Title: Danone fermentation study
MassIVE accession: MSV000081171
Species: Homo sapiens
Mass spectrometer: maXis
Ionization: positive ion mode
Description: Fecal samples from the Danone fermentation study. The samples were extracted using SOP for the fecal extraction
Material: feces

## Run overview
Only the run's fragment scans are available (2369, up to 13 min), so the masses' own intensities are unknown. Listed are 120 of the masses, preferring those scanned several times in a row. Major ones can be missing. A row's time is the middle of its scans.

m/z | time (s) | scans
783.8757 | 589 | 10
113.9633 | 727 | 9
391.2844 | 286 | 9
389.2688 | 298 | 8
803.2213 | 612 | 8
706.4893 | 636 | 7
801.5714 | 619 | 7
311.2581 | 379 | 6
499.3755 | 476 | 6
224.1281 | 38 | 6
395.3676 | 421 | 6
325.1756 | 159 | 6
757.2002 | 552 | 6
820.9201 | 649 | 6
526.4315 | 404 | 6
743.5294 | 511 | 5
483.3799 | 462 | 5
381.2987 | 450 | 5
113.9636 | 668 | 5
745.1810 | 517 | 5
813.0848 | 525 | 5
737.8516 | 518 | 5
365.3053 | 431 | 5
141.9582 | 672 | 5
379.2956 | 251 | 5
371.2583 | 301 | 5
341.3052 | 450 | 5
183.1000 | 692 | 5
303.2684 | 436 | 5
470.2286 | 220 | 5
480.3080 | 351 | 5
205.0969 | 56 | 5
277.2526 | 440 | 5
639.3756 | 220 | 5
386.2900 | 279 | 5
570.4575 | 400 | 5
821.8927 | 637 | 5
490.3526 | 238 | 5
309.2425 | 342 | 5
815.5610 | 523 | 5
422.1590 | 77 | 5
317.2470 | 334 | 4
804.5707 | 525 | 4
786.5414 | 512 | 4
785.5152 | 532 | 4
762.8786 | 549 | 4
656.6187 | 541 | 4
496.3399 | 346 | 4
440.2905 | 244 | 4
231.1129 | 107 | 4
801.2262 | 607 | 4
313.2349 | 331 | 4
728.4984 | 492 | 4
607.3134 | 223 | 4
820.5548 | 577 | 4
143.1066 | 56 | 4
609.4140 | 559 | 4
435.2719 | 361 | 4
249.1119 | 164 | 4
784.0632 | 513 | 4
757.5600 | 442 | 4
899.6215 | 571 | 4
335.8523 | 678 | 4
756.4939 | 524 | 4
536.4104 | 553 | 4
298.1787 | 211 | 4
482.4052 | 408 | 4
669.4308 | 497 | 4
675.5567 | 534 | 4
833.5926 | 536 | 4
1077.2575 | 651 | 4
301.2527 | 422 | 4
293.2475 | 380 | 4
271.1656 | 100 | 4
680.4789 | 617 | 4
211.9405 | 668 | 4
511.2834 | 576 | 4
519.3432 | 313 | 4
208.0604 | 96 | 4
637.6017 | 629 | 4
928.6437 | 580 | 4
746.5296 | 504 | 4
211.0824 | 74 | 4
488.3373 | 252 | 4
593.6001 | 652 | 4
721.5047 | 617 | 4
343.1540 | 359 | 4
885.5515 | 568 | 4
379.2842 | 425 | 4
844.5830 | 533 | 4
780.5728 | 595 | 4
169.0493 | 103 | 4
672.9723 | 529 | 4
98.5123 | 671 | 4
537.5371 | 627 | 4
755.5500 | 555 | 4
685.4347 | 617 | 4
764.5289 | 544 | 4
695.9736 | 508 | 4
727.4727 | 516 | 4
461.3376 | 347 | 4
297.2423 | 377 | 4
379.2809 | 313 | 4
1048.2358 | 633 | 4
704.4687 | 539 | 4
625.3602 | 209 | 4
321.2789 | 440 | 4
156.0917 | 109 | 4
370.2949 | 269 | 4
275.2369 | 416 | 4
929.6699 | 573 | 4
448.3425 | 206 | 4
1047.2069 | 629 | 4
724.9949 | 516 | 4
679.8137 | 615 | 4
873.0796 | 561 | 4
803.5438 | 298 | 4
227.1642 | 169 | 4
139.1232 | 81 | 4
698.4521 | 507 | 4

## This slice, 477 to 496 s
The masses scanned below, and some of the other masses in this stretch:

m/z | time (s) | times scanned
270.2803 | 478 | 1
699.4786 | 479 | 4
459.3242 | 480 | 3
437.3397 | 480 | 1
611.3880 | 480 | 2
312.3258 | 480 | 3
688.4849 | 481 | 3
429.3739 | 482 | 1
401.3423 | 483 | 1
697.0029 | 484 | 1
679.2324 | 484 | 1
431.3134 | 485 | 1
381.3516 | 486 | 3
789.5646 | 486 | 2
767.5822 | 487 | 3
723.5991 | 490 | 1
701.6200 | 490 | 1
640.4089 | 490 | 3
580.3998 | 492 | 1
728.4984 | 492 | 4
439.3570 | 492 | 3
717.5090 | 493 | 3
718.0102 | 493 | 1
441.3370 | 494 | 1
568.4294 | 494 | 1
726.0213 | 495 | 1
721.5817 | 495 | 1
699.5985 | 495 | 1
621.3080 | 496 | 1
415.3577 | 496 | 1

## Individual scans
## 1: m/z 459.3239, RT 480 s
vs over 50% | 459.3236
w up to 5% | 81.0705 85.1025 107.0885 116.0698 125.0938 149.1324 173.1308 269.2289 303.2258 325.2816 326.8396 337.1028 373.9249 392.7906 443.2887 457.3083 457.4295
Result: Best ion formula, uncertain: C30H44NaO2+. This ion alone may not settle the call.

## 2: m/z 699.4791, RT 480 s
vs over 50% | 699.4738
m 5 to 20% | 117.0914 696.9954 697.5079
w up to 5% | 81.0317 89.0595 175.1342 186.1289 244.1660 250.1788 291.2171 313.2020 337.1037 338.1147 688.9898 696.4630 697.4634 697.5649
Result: Low-mass fragments fit 117.0914 C6H13O2+, 89.0595 C4H9O2+. Commonly read as 89.0595 (polyethylene glycol unit), though other structures fit. Formula: undetermined. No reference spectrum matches.

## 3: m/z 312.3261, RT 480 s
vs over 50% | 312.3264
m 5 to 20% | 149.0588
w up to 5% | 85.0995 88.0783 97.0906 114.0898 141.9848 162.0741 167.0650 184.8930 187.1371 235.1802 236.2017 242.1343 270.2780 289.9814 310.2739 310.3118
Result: Best ion formula, uncertain: C20H42NO+.

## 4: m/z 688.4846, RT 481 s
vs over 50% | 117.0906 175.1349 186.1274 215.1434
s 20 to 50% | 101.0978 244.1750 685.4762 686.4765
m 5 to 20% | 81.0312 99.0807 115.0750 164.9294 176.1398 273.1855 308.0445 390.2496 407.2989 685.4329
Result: Low-mass fragments fit 117.0906 C6H13O2+, 115.0750 C6H11O2+, 99.0807 C6H11O+. Formula: undetermined. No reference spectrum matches.

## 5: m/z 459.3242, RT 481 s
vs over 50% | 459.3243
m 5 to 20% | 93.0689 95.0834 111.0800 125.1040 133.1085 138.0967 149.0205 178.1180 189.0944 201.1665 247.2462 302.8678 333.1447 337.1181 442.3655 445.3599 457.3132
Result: Best ion formula, uncertain: C30H44NaO2+. This ion alone may not settle the call.

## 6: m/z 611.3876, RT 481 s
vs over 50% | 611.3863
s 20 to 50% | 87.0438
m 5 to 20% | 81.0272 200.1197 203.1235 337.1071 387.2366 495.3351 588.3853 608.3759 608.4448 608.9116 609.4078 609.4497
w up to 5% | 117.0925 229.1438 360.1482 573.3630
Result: Low-mass fragments fit 87.0438 C4H7O2+. Formula: undetermined. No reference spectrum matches.

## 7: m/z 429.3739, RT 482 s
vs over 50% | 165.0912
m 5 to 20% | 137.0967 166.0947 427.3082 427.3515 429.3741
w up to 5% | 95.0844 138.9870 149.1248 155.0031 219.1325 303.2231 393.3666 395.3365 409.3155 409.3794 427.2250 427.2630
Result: Best ion formula, uncertain: C29H49O2+. This scan alone may not settle the call.
Assigned peaks:
  137.0967 C9H13O+
  165.0912 C10H13O2+
  429.3741 precursor

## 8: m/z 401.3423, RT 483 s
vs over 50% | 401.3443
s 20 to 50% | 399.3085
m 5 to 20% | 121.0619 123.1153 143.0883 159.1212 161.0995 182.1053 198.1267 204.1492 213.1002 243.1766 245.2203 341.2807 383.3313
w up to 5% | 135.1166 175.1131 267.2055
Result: Precursor loses H2O to 383.3313. Low-mass fragments fit 135.1166 C10H15+. Formula: undetermined. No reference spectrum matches.

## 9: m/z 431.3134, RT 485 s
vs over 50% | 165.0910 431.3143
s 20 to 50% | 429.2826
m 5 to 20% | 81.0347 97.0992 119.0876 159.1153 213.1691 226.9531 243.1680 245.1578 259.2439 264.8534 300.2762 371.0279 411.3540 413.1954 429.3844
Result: Best ion formula, uncertain: C27H43O4+. This spectrum alone may not be enough to confirm it.
Assigned peaks:
  165.0910 C10H13O2+
  431.3143 precursor

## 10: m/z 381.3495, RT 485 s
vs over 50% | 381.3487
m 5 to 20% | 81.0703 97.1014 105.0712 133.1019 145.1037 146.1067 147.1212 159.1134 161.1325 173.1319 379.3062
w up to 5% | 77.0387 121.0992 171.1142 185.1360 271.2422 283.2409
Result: Low-mass fragments fit 173.1319 C13H17+, 161.1325 C12H17+, 97.1014 C7H13+, 81.0703 C6H9+, 77.0387 C6H5+. Formula: undetermined. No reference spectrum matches.

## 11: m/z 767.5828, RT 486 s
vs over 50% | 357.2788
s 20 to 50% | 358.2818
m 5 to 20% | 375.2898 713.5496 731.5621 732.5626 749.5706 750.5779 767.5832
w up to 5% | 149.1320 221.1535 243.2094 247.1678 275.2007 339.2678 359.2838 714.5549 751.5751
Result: Likely formula C48H78O7 ([M+H]+, ion C48H79O7+). Likely class: Steroids and steroid derivatives.
Chance of each structure for C48H78O7 [M+H]+:
  CC(CCC(=O)OC1CCC2(C)C(C1)CC(O)C1C2CCC2(C)C(C(C)CCC(=O)O)CCC12)C1CCC2C3C(O)CC4CC(O)CCC4(C)C3CCC12C (0.12)
  CC(CCC(=O)OC1CCC2(C)C(CCC3C2CC(O)C2(C)C(C(C)CCC(=O)O)CCC32)C1)C1CCC2C3CCC4CC(O)CCC4(C)C3CC(O)C12C (0.08)
  CC(CCC(=O)O)C1CCC2C3C(O)CC4CC(OC(=O)CCC(C)C5CCC6C7CCC8CC(O)CCC8(C)C7CC(O)C56C)CCC4(C)C3CCC12C (0.03)
  CC(CCC(=O)OC1CCC2(C)C(C1)CC(O)C1C2CCC2(C)C(C(C)CCC(=O)O)CCC12)C1CCC2C3CC(O)C4CC(O)CCC4(C)C3CCC12C (0.03)
  CC(CCC(=O)OC1CC2CC(O)CCC2(C)C2CCC3(C)C(C(C)CCC(=O)O)CCC3C12)C1CCC2C3C(O)CC4CC(O)CCC4(C)C3CCC12C (0.03)
  other (0.71)
Assigned peaks:
  339.2678 C24H35O+
  357.2788 C24H37O2+
  375.2898 C24H39O3+
  713.5496 C48H73O4+ loss of 3 H2O
  731.5621 C48H75O5+ loss of 2 H2O
  749.5706 C48H77O6+ loss of H2O
  767.5832 precursor

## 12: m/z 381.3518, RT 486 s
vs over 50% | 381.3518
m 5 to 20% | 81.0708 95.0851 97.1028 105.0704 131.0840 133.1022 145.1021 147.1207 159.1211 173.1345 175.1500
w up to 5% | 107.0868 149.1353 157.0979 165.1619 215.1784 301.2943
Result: Composition C28H45+; not identified further. This scan alone may not settle the call.

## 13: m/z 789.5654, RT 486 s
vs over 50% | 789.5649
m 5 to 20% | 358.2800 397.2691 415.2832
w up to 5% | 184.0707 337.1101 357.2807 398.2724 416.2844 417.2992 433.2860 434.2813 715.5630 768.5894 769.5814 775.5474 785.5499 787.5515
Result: Elutes with scan 11, and together they fit one molecule, C48H78O7, as [M+H]+ there and [M+Na]+ here. So this ion is probably C48H78NaO7+.

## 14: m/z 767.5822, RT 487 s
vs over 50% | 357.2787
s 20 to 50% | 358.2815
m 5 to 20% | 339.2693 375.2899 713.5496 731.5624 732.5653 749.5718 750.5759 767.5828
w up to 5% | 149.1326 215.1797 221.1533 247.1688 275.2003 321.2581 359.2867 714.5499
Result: Likely formula C48H78O7 ([M+H]+, ion C48H79O7+). Likely class: Steroids and steroid derivatives.
Chance of each structure for C48H78O7 [M+H]+:
  CC(CCC(=O)OC1CCC2(C)C(C1)CC(O)C1C2CCC2(C)C(C(C)CCC(=O)O)CCC12)C1CCC2C3C(O)CC4CC(O)CCC4(C)C3CCC12C (0.12)
  CC(CCC(=O)OC1CCC2(C)C(CCC3C2CC(O)C2(C)C(C(C)CCC(=O)O)CCC32)C1)C1CCC2C3CCC4CC(O)CCC4(C)C3CC(O)C12C (0.08)
  CC(CCC(=O)O)C1CCC2C3C(O)CC4CC(OC(=O)CCC(C)C5CCC6C7CCC8CC(O)CCC8(C)C7CC(O)C56C)CCC4(C)C3CCC12C (0.03)
  CC(CCC(=O)OC1CCC2(C)C(C1)CC(O)C1C2CCC2(C)C(C(C)CCC(=O)O)CCC12)C1CCC2C3CC(O)C4CC(O)CCC4(C)C3CCC12C (0.03)
  CC(CCC(=O)OC1CC2CC(O)CCC2(C)C2CCC3(C)C(C(C)CCC(=O)O)CCC3C12)C1CCC2C3C(O)CC4CC(O)CCC4(C)C3CCC12C (0.03)
  other (0.71)
Assigned peaks:
  357.2787 C24H37O2+
  375.2899 C24H39O3+
  713.5496 C48H73O4+ loss of 3 H2O
  731.5624 C48H75O5+ loss of 2 H2O
  749.5718 C48H77O6+ loss of H2O
  767.5828 precursor

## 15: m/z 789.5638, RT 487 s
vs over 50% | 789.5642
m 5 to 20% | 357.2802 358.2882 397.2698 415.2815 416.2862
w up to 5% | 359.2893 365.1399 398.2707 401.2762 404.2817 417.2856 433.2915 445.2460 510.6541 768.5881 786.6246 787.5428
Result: Appears at about the same time as scan 11, and the two masses fit one molecule, C48H78O7, as [M+H]+ there and [M+Na]+ here. The ion is then C48H78NaO7+.

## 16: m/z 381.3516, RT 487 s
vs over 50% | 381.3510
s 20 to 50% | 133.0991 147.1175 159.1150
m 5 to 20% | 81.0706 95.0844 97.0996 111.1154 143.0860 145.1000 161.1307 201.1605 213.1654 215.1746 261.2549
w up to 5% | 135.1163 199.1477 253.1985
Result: Best ion formula, uncertain: C28H45+.

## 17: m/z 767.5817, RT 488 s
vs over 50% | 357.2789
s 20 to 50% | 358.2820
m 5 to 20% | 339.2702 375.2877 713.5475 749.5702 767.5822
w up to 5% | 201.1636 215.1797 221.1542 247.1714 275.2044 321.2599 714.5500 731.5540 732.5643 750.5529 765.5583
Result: [M+H]+ of C48H78O7; a weak lead is CC(CCC(=O)OC(=O)CCC(C)C1CCC2C3C(O)CC4CC(O)CCC4(C)C3CCC12C)C1CCC2C3C(O)CC4CC(O)CCC4(C)C3CCC12C or something close to it. Likely class: Steroids and steroid derivatives. This scan alone may not settle the call.
Assigned peaks:
  221.1542 C14H21O2+
  357.2789 C24H37O2+
  375.2877 C24H39O3+
  713.5475 C48H73O4+ loss of 3 H2O
  749.5702 C48H77O6+ loss of H2O
  767.5822 precursor

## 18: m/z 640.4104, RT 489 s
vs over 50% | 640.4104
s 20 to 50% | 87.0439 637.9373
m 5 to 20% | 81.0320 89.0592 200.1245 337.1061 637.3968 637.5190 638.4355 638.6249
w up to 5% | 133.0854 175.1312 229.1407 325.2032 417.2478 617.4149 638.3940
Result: Low-mass fragments fit 133.0854 C6H13O3+, 89.0592 C4H9O2+, 87.0439 C4H7O2+. Commonly read as 89.0592 (polyethylene glycol unit), though other structures fit. Formula: undetermined. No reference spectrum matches.

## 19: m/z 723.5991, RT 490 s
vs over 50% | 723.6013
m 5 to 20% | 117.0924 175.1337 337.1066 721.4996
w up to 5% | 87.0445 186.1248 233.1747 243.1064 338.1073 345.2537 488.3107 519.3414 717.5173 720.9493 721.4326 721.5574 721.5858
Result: Best ion formula, uncertain: C44H80N2NaO4+. This ion alone may not settle the call.

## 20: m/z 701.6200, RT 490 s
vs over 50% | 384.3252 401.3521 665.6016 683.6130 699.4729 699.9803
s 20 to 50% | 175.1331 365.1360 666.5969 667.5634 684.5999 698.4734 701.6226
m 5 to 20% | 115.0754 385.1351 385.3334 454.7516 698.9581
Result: Composition C44H81N2O4+; not identified further. This scan alone may not settle the call.

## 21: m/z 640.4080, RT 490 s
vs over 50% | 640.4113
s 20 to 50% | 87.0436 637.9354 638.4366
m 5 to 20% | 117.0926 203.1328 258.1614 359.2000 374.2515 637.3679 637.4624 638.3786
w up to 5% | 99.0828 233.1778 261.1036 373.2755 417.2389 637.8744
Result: Low-mass fragments fit 87.0436 C4H7O2+. Formula: undetermined. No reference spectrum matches.

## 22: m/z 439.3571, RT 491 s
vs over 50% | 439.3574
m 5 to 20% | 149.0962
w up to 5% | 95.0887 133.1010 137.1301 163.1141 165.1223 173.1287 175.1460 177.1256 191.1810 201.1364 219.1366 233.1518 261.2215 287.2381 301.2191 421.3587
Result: Best ion formula, uncertain: C30H47O2+.

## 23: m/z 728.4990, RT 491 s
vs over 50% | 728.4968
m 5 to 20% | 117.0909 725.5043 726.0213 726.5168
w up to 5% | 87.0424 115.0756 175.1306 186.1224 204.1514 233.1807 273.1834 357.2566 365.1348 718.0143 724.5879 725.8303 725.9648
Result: Low-mass fragments fit 117.0909 C6H13O2+, 115.0756 C6H11O2+. Formula: undetermined. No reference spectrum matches.

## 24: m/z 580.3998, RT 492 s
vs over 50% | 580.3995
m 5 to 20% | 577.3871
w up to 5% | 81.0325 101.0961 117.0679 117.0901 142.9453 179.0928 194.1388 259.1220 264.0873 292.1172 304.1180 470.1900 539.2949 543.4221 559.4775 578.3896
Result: Low-mass fragments fit 101.0961 C6H13O+. Formula: undetermined. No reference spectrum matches.

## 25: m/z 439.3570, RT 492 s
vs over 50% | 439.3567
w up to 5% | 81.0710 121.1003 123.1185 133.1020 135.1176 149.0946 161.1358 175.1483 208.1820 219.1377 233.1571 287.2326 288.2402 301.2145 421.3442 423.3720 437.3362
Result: Composition C30H47O2+; not identified further.

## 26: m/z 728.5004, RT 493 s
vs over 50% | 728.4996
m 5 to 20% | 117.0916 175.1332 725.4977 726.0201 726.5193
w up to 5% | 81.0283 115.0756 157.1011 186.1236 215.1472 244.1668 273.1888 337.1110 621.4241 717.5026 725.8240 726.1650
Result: Low-mass fragments fit 157.1011 C12H13+, 115.0756 C6H11O2+. Formula: undetermined. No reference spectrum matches.

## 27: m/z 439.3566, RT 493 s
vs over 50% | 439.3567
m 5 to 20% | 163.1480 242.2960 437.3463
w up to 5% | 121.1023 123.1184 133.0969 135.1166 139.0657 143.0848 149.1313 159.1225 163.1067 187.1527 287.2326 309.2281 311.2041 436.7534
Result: Best ion formula, uncertain: C30H47O2+.

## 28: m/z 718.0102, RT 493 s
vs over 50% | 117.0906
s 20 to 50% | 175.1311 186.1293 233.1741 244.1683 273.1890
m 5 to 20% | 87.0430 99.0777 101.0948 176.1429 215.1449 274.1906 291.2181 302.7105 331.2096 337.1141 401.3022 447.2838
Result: Low-mass fragments fit 117.0906 C6H13O2+. Formula: undetermined. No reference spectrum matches.

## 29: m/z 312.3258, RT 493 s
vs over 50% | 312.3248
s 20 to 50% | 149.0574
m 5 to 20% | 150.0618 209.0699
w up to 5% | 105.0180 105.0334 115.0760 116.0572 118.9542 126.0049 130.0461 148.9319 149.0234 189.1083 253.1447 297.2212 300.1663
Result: Best ion formula, uncertain: C20H42NO+. This scan alone may not settle the call.

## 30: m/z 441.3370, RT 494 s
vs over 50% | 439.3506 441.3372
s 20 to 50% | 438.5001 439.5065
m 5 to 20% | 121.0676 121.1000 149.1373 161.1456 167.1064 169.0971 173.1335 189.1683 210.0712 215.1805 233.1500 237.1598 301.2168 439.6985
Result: Best ion formula, uncertain: C29H45O3+. This scan alone may not settle the call. Some main peaks are unassigned, so the spectrum may be mixed.

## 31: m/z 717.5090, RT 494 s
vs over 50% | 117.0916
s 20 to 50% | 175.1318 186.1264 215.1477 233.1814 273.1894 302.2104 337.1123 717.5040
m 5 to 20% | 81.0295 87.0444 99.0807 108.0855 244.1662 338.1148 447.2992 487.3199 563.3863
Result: Low-mass fragments fit 99.0807 C6H11O+, 87.0444 C4H7O2+. Formula: undetermined. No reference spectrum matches.

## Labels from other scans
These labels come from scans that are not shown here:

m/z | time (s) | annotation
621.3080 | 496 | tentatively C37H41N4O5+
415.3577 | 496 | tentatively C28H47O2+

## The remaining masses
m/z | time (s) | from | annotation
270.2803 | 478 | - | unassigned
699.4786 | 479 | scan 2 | unassigned
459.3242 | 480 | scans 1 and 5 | tentatively C30H44NaO2+
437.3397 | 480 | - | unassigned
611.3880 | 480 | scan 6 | unassigned
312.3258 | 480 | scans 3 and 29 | tentatively C20H42NO+
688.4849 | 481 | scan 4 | unassigned
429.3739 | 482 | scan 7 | tentatively C29H49O2+
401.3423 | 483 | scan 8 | unassigned
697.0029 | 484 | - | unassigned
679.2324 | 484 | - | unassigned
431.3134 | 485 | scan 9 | tentatively C27H43O4+
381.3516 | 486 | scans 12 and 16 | probably C28H45+
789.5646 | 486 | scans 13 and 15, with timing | probably [M+Na]+ of the molecule that gives 767.5822 (C48H78O7)
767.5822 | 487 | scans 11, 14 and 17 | tentatively CC(CCC(=O)OC(=O)CCC(C)C1CCC2C3C(O)CC4CC(O)CCC4(C)C3CCC12C)C1CCC2C3C(O)CC4CC(O)CCC4(C)C3CCC12C or an isomer, C48H78O7 [M+H]+
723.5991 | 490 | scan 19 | tentatively C44H80N2NaO4+
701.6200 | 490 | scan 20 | probably C44H81N2O4+
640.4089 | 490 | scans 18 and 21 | unassigned
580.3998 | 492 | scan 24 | unassigned
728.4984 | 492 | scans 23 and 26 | unassigned
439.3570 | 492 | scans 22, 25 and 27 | tentatively C30H47O2+
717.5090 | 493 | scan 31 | unassigned
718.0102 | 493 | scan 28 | unassigned
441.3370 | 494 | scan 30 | tentatively C29H45O3+ (the spectrum may be mixed)
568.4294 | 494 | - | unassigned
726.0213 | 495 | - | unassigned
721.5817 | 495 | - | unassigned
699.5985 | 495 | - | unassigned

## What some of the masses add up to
- At 487 s, 2 masses probably come from one molecule, tentatively CC(CCC(=O)OC(=O)CCC(C)C1CCC2C3C(O)CC4CC(O)CCC4(C)C3CCC12C)C1CCC2C3C(O)CC4CC(O)CCC4(C)C3CCC12C or an isomer (C48H78O7): 767.5822 [M+H]+ and 789.5646 [M+Na]+.